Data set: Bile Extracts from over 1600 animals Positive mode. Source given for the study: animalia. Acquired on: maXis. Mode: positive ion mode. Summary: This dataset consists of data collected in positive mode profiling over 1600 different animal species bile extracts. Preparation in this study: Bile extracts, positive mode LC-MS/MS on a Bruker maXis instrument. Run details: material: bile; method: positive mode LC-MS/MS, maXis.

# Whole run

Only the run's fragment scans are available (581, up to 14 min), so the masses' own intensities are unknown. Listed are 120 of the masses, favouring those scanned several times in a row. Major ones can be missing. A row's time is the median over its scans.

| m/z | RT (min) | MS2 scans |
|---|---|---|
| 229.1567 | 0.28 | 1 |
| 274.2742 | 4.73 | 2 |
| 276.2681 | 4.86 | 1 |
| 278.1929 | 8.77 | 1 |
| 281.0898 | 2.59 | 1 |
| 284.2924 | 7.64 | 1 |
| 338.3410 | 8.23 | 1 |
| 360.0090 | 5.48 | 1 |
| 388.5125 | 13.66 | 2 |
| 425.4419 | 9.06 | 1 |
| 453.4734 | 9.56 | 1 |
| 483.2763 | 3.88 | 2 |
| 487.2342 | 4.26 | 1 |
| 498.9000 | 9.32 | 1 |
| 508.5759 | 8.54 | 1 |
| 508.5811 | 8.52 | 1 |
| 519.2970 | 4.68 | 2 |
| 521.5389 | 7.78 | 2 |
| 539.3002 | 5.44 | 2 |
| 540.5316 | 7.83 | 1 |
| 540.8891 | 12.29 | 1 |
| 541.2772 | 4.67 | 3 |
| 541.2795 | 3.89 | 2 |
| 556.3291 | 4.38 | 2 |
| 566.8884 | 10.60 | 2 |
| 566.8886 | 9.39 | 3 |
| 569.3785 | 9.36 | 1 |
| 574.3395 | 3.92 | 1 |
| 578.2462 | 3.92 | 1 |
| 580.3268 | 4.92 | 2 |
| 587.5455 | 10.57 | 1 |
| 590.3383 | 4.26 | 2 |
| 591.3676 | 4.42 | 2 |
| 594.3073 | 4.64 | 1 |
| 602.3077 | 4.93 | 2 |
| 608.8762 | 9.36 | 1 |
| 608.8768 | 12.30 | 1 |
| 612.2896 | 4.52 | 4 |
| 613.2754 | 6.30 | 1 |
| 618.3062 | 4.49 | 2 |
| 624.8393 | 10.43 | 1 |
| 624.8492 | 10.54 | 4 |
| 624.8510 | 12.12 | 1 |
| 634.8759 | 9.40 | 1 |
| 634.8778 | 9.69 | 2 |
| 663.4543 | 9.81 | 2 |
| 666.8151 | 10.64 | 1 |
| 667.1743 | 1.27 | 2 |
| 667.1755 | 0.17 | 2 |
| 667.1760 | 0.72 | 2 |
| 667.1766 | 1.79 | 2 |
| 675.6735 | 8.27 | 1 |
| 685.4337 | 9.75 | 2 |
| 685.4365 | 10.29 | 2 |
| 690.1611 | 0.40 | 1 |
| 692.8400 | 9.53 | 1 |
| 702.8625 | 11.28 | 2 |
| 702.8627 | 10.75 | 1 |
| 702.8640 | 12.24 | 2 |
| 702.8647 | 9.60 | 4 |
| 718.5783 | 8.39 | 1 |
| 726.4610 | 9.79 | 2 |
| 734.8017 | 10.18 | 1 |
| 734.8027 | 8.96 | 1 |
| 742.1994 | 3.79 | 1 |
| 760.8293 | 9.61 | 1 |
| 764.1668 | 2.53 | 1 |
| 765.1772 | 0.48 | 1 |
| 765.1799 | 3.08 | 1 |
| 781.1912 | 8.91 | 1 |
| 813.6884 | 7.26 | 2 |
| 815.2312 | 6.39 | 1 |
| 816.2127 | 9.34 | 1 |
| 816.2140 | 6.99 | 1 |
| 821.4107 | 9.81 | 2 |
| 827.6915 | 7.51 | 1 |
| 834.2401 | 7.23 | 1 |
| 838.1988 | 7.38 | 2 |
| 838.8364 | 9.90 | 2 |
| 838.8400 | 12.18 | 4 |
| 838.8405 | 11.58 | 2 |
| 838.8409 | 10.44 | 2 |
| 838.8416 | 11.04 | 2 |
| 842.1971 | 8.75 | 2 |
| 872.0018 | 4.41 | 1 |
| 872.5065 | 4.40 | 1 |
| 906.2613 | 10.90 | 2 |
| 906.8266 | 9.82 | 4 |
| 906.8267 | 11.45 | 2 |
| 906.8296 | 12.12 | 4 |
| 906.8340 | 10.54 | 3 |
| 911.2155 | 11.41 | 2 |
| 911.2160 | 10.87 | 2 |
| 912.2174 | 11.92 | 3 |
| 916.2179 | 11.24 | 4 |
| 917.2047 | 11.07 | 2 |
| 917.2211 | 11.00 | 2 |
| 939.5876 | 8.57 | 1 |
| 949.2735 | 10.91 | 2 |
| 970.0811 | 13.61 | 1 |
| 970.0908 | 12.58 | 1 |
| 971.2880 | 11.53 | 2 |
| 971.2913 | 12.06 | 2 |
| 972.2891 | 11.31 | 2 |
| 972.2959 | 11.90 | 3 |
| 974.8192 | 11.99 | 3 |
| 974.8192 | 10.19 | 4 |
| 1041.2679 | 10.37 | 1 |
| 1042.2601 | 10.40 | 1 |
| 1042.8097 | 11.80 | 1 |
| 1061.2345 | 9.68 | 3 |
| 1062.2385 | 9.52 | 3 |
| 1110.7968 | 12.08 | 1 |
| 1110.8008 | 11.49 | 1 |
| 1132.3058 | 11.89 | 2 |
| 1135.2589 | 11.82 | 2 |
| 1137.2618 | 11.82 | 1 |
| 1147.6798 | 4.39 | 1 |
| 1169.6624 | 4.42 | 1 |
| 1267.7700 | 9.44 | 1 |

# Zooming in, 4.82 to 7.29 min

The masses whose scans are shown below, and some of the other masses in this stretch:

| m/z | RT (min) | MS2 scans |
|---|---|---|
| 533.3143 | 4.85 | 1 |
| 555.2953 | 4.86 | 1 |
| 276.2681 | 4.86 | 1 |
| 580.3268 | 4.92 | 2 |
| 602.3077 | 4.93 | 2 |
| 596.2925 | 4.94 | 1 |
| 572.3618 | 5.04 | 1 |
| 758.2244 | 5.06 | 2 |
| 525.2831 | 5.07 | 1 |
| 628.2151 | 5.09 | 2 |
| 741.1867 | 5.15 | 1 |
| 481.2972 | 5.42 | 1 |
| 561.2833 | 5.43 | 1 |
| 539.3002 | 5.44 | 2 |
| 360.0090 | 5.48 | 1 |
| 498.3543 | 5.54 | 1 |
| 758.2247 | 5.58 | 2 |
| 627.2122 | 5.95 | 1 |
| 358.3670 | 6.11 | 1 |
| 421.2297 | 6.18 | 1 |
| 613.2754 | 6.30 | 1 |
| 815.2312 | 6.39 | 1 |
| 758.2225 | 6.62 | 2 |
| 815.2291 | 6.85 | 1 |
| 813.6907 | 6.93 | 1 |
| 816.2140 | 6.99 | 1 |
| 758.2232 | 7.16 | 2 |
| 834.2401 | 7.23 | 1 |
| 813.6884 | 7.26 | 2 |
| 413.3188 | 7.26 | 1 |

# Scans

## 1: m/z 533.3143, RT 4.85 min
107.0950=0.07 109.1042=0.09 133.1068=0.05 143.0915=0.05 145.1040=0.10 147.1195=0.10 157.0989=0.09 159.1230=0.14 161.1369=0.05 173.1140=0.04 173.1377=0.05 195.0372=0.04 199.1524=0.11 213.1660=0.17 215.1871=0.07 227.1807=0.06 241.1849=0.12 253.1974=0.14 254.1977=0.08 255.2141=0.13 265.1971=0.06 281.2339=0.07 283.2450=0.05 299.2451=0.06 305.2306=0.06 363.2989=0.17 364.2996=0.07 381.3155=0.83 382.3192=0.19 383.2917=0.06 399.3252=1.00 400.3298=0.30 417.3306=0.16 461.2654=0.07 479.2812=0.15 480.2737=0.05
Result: CC(CCCC(C)(O)COS(=O)(=O)O)C1CCC2C3C(O)CC4CC(O)CCC4(C)C3CC(O)C12C or a close isomer (C27H48O8S, [M+H]+). Estimated probability 0.91.
Peaks:
  145.1040 C8H17S+
  147.1195 C8H19S+
  161.1369 C9H21S+
  199.1524 C12H23S+
  213.1660 C13H25S+
  253.1974 C16H29S+
  255.2141 C16H31S+
  283.2450 C18H35S+
  381.3155 C24H45OS+
  383.2917 C26H39O2+
  399.3252 C24H47O2S+
  479.2812 C27H43O5S+ (loss of 3 H2O)

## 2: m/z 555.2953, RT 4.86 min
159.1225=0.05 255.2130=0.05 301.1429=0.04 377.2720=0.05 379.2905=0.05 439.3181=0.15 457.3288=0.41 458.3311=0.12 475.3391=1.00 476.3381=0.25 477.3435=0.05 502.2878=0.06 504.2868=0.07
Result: Elutes with scan 1, and together they fit one molecule, C27H48O8S, as [M+H]+ there and [M+Na]+ here. The ion is then C27H48NaO8S+.
Peaks:
  255.2130 C16H31S+
  377.2720 C20H41O4S+
  379.2905 C20H43O4S+
  439.3181 C24H48NaO3S+
  457.3288 C27H46NaO4+ (loss of H2O4S)
  475.3391 C27H48NaO5+ (loss of SO3)

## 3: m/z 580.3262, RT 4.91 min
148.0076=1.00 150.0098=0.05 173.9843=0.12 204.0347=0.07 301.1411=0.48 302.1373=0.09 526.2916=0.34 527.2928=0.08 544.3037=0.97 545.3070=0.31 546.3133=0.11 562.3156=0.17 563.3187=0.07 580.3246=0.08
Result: Ion C29H51NNaO7S+, likely [M+Na]+ of C29H51NO7S; structure open. Estimated probability 0.96.
Peaks:
  148.0076 C4H6NO3S+
  562.3156 C29H49NNaO6S+ (loss of H2O)
  580.3246 C29H51NNaO7S+ precursor

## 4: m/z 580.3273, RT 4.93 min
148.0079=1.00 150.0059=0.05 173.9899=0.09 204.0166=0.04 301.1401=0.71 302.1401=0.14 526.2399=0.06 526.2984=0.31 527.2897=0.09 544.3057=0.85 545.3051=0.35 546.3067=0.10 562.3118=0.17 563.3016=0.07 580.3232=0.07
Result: Ion C29H51NNaO7S+, likely [M+Na]+ of C29H51NO7S; structure open. Estimated probability 0.92.
Peaks:
  204.0166 C3H10NO7S+
  562.3118 C29H49NNaO6S+ (loss of H2O)
  563.3016 C29H48NaO7S+ (loss of NH3)
  580.3232 C29H51NNaO7S+ precursor

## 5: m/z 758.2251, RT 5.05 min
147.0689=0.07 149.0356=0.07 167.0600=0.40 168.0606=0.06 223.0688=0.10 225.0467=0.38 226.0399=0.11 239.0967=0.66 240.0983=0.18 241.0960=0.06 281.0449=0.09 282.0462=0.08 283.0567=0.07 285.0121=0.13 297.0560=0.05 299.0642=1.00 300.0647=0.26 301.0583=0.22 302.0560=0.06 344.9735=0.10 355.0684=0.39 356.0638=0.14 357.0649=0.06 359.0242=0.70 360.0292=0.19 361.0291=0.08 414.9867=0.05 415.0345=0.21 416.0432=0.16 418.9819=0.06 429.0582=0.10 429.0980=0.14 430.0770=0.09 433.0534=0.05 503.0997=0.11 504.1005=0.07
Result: Reads as siloxane background ion. Estimated probability 0.95.

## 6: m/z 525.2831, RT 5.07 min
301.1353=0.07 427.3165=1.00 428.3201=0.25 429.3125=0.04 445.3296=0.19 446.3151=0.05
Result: Ion C26H46NaO7S+, likely [M+Na]+ of C26H46O7S; structure open. Estimated probability 0.93.
Peaks:
  427.3165 C26H44NaO3+ (loss of H2O4S)
  445.3296 C26H46NaO4+ (loss of SO3)

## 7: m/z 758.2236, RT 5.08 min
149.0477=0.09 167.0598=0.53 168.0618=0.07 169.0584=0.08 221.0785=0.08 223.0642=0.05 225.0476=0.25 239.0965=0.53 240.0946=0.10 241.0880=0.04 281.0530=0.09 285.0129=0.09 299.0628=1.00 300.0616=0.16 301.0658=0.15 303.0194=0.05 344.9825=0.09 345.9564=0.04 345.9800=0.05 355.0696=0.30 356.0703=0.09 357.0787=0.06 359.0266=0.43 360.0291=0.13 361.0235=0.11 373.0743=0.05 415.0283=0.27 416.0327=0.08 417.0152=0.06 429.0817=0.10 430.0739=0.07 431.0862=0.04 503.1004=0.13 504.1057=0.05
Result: Reads as siloxane background ion. Estimated probability 0.95.

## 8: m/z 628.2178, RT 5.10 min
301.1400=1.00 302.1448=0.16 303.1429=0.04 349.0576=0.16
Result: Candidate ion formulas, none certain: C35H34NO10+, score 0.20.

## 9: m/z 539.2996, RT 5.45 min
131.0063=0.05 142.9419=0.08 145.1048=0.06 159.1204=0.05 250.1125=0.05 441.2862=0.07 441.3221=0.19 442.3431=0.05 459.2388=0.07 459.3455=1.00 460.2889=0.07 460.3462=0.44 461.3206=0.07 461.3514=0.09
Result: Ion C27H48NaO7S+, likely [M+Na]+ of C27H48O7S; structure open. Estimated probability 0.76. Likely class: Steroids and steroid derivatives.
Peaks:
  142.9419 C2NaO4S+
  145.1048 C8H17S+
  159.1204 C9H19S+
  459.3455 C27H48NaO4+ (loss of SO3)
  461.3206 C26H46NaO5+ (loss of CH2O2S)

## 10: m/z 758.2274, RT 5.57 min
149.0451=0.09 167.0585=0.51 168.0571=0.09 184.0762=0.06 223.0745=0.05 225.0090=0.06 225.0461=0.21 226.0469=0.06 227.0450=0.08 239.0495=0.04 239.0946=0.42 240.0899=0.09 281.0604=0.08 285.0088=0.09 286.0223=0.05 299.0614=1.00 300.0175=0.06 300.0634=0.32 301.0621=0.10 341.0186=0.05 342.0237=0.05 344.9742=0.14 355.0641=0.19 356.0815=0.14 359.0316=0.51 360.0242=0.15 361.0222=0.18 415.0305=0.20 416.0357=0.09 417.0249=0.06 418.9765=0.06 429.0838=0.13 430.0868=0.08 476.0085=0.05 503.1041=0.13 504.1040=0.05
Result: Reads as siloxane background ion. A better scan would help confirm this. Estimated probability 0.93.

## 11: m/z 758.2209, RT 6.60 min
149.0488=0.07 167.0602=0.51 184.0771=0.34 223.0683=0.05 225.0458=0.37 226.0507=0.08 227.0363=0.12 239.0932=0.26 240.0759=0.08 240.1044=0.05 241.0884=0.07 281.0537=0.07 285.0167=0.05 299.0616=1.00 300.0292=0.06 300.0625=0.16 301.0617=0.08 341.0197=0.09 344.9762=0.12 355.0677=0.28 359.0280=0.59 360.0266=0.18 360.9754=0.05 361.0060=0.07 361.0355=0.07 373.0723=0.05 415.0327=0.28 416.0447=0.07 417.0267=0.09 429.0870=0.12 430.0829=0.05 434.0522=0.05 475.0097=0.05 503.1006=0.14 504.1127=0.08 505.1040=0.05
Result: Reads as siloxane background ion. Estimated probability 0.95.

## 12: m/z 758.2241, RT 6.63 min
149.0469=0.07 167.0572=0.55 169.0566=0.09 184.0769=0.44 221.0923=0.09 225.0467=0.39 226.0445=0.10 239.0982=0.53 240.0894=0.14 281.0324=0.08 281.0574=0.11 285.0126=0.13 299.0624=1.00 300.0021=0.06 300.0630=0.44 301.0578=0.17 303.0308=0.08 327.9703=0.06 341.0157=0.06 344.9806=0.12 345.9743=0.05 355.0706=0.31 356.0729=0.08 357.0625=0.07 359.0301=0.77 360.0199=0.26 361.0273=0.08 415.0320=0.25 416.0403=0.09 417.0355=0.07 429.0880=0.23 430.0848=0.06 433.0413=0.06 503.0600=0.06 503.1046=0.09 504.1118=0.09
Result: Reads as siloxane background ion. Estimated probability 0.95.

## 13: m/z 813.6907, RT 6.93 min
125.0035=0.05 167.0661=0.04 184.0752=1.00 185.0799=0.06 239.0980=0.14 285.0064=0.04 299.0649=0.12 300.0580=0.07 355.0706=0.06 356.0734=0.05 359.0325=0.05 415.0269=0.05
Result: Likely the lipid SM 42:2;O2 (C47H93N2O6P, [M+H]+). This ion alone may not settle the call. Estimated probability 0.74.
Peaks:
  184.0752 C12H10NO+

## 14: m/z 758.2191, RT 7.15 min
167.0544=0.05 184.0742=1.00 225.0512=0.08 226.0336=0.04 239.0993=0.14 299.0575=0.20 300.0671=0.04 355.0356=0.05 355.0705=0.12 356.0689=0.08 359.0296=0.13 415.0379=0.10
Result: Reads as siloxane background ion. Estimated probability 0.95.

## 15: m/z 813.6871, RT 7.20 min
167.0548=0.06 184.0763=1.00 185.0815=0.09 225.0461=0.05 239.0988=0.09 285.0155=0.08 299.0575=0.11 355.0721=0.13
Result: Likely the lipid SM 42:2;O2 (C47H93N2O6P, [M+H]+). This ion alone may not settle the call. Estimated probability 0.76.
Peaks:
  184.0763 C12H10NO+

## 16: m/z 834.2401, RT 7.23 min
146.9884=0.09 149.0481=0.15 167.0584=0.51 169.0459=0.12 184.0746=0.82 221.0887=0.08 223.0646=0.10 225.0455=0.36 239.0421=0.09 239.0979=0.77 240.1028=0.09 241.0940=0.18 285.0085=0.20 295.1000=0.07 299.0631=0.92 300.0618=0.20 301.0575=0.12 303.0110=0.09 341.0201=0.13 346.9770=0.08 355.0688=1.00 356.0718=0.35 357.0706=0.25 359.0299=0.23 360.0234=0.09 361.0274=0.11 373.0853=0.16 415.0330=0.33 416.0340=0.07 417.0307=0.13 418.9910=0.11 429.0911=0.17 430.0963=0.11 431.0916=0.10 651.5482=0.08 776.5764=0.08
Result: Reads as siloxane background ion. Estimated probability 0.95.

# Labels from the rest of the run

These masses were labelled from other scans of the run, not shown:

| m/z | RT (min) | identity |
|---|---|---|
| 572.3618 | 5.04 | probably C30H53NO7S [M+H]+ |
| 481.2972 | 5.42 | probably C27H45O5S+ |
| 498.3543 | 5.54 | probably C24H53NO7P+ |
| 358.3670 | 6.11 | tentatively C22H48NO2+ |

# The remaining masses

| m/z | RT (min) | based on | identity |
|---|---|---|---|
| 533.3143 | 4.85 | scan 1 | CC(CCCC(C)(O)COS(=O)(=O)O)C1CCC2C3C(O)CC4CC(O)CCC4(C)C3CC(O)C12C or an isomer, C27H48O8S [M+H]+ |
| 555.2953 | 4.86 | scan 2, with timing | probably [M+Na]+ of the molecule that gives 533.3143 (C27H48O8S) |
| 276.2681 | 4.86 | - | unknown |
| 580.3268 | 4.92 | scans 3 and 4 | probably C29H51NO7S [M+Na]+ |
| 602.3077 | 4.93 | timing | probably [M+2Na-H]+ of the molecule that gives 580.3268 (C29H51NO7S) |
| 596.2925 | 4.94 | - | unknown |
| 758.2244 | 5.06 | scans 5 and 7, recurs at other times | probably a siloxane background ion (perhaps background, or a peak's tail) |
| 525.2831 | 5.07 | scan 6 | probably C26H46O7S [M+Na]+ |
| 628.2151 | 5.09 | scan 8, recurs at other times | unknown (perhaps background, or a peak's tail) |
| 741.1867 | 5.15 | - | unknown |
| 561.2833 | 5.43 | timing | probably [M+2Na-H]+ of the molecule that gives 539.3002 (C27H48O7S) |
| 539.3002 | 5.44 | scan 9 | probably C27H48O7S [M+Na]+ |
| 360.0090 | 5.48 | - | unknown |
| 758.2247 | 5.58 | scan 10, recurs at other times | probably a siloxane background ion (perhaps background, or a peak's tail) |
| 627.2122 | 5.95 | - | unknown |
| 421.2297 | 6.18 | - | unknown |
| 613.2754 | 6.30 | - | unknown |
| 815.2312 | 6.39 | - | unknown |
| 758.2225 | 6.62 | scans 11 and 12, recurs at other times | probably a siloxane background ion (perhaps background, or a peak's tail) |
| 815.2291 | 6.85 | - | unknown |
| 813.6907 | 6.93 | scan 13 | likely SM 42:2;O2, C47H93N2O6P [M+H]+ |
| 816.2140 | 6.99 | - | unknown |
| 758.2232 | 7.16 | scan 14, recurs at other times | probably a siloxane background ion (perhaps background, or a peak's tail) |
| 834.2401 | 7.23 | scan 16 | probably a siloxane background ion |
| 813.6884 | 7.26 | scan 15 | likely SM 42:2;O2, C47H93N2O6P [M+H]+ |
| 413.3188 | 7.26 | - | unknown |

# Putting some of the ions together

- At 4.85 min, 2 masses probably come from one molecule, CC(CCCC(C)(O)COS(=O)(=O)O)C1CCC2C3C(O)CC4CC(O)CCC4(C)C3CC(O)C12C or an isomer (C27H48O8S): 533.3143 [M+H]+ and 555.2953 [M+Na]+.
- At 4.92 min, 2 masses probably come from one molecule, C29H51NO7S: 580.3268 [M+Na]+ and 602.3077 [M+2Na-H]+.
- At 5.44 min, 2 masses probably come from one molecule, C27H48O7S: 539.3002 [M+Na]+ and 561.2833 [M+2Na-H]+.